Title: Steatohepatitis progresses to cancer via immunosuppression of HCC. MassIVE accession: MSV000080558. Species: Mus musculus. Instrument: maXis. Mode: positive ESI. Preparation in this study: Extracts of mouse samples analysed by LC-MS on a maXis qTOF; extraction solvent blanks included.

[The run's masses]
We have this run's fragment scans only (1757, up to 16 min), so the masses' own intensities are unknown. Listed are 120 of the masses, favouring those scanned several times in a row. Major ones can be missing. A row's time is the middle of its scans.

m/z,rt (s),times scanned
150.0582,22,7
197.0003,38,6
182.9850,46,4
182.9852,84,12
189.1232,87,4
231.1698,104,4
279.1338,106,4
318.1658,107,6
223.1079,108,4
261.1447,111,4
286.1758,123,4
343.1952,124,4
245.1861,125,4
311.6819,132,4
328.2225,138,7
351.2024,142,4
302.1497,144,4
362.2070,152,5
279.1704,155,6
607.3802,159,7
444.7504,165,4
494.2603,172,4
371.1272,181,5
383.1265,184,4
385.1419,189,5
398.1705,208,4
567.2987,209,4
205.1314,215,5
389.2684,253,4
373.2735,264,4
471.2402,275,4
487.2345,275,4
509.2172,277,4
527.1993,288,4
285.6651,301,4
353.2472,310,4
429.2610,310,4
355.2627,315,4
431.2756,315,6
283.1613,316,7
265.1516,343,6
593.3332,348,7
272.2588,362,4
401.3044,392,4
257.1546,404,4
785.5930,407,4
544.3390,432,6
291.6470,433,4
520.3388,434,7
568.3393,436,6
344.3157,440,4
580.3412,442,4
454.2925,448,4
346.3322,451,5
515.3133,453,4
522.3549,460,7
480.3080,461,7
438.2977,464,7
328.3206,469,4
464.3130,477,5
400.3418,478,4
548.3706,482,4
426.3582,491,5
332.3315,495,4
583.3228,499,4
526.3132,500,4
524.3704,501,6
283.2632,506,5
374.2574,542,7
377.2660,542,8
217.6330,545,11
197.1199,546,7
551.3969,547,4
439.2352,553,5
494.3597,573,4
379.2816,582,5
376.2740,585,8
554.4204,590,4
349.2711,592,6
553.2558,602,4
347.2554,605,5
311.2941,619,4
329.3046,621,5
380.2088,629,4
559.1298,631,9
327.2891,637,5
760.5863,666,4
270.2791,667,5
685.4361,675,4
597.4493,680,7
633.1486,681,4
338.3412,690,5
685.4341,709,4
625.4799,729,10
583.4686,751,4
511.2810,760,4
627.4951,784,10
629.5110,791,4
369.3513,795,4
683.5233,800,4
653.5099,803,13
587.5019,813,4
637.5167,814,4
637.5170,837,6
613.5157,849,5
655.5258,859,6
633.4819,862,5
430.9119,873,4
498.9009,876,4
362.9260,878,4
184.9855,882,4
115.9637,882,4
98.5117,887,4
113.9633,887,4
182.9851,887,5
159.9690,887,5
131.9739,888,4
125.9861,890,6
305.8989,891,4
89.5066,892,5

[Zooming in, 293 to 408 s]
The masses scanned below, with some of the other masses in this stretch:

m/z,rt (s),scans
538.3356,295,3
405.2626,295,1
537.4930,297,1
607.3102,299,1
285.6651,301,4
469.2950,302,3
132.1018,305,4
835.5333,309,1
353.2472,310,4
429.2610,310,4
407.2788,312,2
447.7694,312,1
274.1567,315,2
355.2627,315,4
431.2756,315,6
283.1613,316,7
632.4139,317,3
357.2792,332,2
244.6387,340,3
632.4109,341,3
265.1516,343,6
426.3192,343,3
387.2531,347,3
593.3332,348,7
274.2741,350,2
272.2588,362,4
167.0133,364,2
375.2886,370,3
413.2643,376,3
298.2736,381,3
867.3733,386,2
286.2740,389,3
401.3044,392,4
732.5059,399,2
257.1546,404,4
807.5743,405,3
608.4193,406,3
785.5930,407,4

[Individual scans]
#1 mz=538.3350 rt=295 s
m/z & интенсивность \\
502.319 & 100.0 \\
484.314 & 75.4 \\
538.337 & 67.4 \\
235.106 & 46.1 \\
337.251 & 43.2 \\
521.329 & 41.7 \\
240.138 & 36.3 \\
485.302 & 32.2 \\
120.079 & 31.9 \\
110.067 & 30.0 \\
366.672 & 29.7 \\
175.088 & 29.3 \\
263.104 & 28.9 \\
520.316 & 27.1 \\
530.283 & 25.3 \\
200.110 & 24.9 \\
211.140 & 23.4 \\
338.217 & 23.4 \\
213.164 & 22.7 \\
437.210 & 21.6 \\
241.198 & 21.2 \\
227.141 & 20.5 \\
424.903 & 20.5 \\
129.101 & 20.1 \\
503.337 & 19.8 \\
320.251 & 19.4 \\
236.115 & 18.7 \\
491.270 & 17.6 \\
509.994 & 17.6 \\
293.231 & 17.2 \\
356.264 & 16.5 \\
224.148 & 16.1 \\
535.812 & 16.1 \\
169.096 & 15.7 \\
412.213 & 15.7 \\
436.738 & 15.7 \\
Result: Ion formula probably C29H48NO8+. This scan alone may not settle the call. Much of the strong signal is not assigned to this ion.

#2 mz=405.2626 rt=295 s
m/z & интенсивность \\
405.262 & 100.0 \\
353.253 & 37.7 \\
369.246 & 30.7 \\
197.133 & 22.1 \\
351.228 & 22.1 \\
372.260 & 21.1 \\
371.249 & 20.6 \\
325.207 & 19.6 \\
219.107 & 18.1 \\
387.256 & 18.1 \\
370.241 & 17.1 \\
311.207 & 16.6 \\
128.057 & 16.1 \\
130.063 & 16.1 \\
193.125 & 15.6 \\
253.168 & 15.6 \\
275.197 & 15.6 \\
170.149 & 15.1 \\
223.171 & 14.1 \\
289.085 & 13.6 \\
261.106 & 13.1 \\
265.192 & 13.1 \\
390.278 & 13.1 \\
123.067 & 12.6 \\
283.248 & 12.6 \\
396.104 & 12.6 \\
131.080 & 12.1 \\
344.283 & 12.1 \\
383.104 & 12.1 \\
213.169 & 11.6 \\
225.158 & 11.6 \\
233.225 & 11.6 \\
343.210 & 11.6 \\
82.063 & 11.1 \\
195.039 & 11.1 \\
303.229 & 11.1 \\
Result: Ion formula probably C24H37O5+. Much of the strong signal is not assigned to this ion.

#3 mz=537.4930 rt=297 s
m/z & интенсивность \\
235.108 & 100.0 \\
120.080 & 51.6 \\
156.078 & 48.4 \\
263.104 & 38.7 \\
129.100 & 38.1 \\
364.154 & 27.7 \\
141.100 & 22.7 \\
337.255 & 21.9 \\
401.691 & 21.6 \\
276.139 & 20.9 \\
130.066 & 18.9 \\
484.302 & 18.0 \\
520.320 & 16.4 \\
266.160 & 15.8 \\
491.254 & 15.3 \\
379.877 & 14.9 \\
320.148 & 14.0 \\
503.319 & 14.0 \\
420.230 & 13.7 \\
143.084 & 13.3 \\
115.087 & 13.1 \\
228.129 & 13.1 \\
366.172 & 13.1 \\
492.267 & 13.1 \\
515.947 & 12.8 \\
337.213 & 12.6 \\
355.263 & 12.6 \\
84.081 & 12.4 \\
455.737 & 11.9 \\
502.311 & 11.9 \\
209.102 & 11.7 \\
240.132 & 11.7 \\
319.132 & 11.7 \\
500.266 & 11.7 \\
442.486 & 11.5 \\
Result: Low-mass fragments fit 120.080 C8H10N+, 115.087 C5H11N2O+, 84.081 C5H10N+. Possible markers: 120.080 (phenylalanine immonium).

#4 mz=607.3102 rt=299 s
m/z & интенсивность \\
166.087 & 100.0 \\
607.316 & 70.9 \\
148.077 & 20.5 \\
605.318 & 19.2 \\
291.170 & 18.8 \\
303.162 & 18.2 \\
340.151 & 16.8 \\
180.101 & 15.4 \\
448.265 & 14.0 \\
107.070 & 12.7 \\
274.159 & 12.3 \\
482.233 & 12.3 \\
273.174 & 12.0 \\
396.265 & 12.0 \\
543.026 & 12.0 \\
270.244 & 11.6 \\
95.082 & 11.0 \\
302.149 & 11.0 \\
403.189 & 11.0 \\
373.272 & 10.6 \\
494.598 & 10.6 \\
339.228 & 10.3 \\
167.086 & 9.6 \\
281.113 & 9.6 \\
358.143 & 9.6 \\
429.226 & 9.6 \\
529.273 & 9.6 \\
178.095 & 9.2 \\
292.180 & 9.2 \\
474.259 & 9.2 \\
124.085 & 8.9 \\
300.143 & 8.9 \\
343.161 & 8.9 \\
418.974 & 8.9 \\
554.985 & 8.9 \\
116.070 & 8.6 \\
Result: Low-mass fragments fit 167.086 C13H11+, 166.087 C9H12NO2+, 116.070 C5H10NO2+, 107.070 C4H11O3+.

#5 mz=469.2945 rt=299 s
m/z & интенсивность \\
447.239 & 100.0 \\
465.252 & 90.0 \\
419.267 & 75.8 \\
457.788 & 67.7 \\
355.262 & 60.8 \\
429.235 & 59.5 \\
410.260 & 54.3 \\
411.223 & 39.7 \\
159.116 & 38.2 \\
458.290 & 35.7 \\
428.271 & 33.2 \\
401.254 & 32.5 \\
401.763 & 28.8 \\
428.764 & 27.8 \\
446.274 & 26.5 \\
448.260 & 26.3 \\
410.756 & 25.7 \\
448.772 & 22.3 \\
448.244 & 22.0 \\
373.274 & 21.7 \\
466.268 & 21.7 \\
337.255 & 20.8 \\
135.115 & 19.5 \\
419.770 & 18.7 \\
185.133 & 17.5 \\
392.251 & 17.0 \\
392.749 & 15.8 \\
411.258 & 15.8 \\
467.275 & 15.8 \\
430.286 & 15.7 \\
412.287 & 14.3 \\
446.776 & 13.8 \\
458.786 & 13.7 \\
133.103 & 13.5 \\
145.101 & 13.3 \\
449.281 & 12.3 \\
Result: Ion formula probably C29H41O5+. This ion alone may not settle the call. Much of the strong signal is not assigned to this ion.

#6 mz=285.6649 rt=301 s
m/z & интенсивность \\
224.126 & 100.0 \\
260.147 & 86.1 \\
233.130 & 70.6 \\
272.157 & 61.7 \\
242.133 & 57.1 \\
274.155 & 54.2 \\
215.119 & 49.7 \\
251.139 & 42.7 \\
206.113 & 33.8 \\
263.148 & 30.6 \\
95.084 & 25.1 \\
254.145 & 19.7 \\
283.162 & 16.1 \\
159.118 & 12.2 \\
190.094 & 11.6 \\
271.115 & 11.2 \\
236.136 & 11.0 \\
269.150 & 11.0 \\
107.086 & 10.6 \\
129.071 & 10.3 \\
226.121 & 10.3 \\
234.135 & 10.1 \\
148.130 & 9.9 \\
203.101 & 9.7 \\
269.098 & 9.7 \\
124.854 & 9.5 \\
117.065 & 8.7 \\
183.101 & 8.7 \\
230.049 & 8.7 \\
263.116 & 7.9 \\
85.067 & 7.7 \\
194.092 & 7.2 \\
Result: Not annotated.

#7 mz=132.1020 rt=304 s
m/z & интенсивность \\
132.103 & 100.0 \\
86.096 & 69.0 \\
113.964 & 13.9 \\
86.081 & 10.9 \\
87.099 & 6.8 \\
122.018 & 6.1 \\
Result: [M+H]+ of C6H13NO2; a weak lead is Leucine, CC(C)CC(N)C(=O)O or something close to it. Class: Carboxylic acids and derivatives.
Assigned peaks: 132.103: C6H14NO2+ precursor; 86.096: C5H12N+

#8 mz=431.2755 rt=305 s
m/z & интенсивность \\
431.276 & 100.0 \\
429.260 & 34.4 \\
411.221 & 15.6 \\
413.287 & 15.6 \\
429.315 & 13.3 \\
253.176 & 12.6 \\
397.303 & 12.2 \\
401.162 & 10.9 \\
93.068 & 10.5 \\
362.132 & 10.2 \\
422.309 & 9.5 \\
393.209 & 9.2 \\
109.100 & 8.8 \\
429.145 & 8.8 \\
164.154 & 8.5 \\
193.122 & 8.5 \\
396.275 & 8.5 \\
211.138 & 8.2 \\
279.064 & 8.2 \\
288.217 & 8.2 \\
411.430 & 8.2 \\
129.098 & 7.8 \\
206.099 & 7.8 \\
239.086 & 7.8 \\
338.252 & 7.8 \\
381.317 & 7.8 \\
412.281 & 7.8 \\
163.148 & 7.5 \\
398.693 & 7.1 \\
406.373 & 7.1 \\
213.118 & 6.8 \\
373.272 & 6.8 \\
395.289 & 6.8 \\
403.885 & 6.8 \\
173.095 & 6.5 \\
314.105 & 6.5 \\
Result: Ion formula probably C24H40NaO5+. This scan alone may not settle the call.

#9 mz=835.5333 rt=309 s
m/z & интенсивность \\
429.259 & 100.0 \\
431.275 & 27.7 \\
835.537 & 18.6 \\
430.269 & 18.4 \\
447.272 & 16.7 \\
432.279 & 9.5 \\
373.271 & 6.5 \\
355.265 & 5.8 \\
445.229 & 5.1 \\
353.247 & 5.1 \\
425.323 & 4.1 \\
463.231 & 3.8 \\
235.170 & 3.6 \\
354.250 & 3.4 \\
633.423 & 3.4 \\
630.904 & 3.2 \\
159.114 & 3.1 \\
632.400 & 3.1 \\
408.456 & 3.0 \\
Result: Composition C48H76NaO10+; not identified further. Class: Steroids and steroid derivatives.
Assigned peaks: 835.537: C48H76NaO10+ precursor; 429.259: C24H38NaO5+; 353.247: C24H33O2+

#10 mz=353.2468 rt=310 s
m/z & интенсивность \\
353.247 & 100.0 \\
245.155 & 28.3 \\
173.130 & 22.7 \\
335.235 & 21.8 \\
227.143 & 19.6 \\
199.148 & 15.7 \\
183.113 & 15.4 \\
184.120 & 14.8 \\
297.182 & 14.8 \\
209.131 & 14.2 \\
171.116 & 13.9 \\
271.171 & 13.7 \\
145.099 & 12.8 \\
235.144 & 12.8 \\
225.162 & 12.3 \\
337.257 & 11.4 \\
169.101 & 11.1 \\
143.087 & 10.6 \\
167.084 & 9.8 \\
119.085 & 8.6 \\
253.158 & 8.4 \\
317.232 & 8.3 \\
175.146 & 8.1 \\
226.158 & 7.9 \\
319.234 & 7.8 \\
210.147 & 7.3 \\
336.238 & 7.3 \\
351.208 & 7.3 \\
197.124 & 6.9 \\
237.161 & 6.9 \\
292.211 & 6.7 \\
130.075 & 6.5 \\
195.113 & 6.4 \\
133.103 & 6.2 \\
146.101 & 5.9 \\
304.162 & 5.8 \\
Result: Ion formula probably C24H33O2+. Possibly formed in the source.

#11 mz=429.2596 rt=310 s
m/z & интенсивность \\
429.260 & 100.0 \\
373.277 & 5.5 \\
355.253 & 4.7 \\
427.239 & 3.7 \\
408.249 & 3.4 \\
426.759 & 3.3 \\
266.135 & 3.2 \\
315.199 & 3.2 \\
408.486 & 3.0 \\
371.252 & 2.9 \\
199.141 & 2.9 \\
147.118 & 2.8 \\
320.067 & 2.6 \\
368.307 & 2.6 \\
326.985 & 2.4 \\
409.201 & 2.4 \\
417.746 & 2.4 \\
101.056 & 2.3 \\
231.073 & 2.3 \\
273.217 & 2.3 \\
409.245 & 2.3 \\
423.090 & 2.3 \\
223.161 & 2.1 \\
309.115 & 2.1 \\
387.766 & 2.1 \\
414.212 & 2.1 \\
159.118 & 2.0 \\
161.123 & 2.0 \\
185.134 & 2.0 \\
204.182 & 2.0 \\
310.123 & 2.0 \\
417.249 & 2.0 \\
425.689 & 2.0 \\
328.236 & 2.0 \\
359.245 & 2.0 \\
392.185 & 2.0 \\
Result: Ion formula probably C24H38NaO5+. This scan alone may not settle the call.

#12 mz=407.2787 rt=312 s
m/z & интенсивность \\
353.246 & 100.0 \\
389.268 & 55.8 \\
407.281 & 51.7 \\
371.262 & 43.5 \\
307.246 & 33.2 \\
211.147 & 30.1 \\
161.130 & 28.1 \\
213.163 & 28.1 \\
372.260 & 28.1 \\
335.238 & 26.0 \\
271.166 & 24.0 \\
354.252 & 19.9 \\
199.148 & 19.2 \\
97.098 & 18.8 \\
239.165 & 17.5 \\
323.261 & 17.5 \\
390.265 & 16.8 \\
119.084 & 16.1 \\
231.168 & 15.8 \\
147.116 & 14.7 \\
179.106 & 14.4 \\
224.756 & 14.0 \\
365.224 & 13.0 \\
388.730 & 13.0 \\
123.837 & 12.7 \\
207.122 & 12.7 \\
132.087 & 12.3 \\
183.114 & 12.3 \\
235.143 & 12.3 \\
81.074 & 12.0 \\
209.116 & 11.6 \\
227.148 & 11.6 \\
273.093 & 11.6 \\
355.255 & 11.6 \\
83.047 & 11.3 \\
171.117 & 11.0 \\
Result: Composition C24H39O5+; not identified further.

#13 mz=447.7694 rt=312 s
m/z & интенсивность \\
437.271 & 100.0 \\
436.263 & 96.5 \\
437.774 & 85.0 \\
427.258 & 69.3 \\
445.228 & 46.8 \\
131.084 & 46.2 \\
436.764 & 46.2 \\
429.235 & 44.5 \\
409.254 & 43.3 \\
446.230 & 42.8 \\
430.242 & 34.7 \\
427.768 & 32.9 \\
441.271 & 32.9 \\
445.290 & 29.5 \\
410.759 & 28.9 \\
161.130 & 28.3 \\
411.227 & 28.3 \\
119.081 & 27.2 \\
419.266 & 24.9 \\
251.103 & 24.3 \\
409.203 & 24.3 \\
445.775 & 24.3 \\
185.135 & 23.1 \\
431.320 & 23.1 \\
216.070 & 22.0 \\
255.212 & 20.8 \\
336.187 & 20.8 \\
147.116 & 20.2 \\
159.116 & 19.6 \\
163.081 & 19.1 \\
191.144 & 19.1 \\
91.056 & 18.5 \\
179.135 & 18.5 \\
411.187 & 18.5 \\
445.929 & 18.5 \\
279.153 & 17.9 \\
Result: Low-mass fragments fit 159.116 C12H15+, 147.116 C11H15+, 119.081 C4H11N2O2+.

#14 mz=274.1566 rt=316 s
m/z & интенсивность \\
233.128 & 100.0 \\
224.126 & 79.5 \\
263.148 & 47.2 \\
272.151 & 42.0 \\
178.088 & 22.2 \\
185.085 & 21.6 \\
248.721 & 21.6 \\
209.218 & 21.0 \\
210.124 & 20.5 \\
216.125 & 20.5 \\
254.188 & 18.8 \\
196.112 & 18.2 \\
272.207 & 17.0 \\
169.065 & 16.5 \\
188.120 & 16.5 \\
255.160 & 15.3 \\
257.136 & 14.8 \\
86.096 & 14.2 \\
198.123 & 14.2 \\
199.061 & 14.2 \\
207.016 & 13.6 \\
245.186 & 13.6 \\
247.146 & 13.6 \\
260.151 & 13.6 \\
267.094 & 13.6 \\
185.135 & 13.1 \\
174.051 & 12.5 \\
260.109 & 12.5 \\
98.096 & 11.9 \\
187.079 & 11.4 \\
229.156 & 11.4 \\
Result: Losses from the precursor: HCN to 247.146. Low-mass fragments fit 98.096 C6H12N+, 86.096 C5H12N+.

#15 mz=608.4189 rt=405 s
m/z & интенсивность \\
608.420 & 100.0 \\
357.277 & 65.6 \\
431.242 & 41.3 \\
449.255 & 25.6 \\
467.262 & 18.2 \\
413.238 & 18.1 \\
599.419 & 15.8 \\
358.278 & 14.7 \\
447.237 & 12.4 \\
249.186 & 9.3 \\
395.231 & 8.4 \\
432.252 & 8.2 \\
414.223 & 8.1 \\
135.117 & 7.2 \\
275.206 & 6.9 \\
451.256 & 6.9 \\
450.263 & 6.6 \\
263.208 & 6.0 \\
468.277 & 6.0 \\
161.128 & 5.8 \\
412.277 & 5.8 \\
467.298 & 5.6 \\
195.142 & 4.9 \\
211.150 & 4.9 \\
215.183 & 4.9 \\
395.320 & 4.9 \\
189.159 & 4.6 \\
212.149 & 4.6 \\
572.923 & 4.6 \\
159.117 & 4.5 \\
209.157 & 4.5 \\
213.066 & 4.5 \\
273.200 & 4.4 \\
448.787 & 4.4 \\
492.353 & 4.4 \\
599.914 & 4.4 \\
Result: Low-mass fragments fit 159.117 C12H15+, 135.117 C10H15+.

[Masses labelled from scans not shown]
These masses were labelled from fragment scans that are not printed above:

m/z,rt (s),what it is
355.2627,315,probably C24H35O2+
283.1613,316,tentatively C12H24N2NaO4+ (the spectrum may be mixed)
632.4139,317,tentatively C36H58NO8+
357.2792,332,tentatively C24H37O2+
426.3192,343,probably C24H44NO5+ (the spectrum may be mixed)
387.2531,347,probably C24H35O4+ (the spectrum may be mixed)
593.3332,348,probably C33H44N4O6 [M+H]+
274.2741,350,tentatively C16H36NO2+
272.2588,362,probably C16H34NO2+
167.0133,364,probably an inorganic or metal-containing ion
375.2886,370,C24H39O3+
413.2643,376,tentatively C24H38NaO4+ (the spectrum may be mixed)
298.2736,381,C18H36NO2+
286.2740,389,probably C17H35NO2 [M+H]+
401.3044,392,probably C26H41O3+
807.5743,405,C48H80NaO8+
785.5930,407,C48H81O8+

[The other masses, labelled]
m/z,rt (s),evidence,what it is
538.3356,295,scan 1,tentatively C29H48NO8+ (the spectrum may be mixed)
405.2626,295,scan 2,tentatively C24H37O5+ (the spectrum may be mixed)
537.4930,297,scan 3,unlabelled
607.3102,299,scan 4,unlabelled
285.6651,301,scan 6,unlabelled
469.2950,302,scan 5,tentatively C29H41O5+ (the spectrum may be mixed)
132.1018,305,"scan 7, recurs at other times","tentatively Leucine or an isomer, C6H13NO2 [M+H]+ (perhaps background, or a peak's tail)"
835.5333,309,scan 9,C48H76NaO10+
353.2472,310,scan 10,tentatively C24H33O2+
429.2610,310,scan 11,tentatively C24H38NaO5+
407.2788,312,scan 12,probably C24H39O5+
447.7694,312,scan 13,unlabelled
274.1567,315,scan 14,unlabelled
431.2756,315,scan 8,tentatively C24H40NaO5+
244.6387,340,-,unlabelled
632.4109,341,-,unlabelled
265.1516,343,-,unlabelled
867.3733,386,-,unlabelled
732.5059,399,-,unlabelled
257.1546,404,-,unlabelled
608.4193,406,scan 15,unlabelled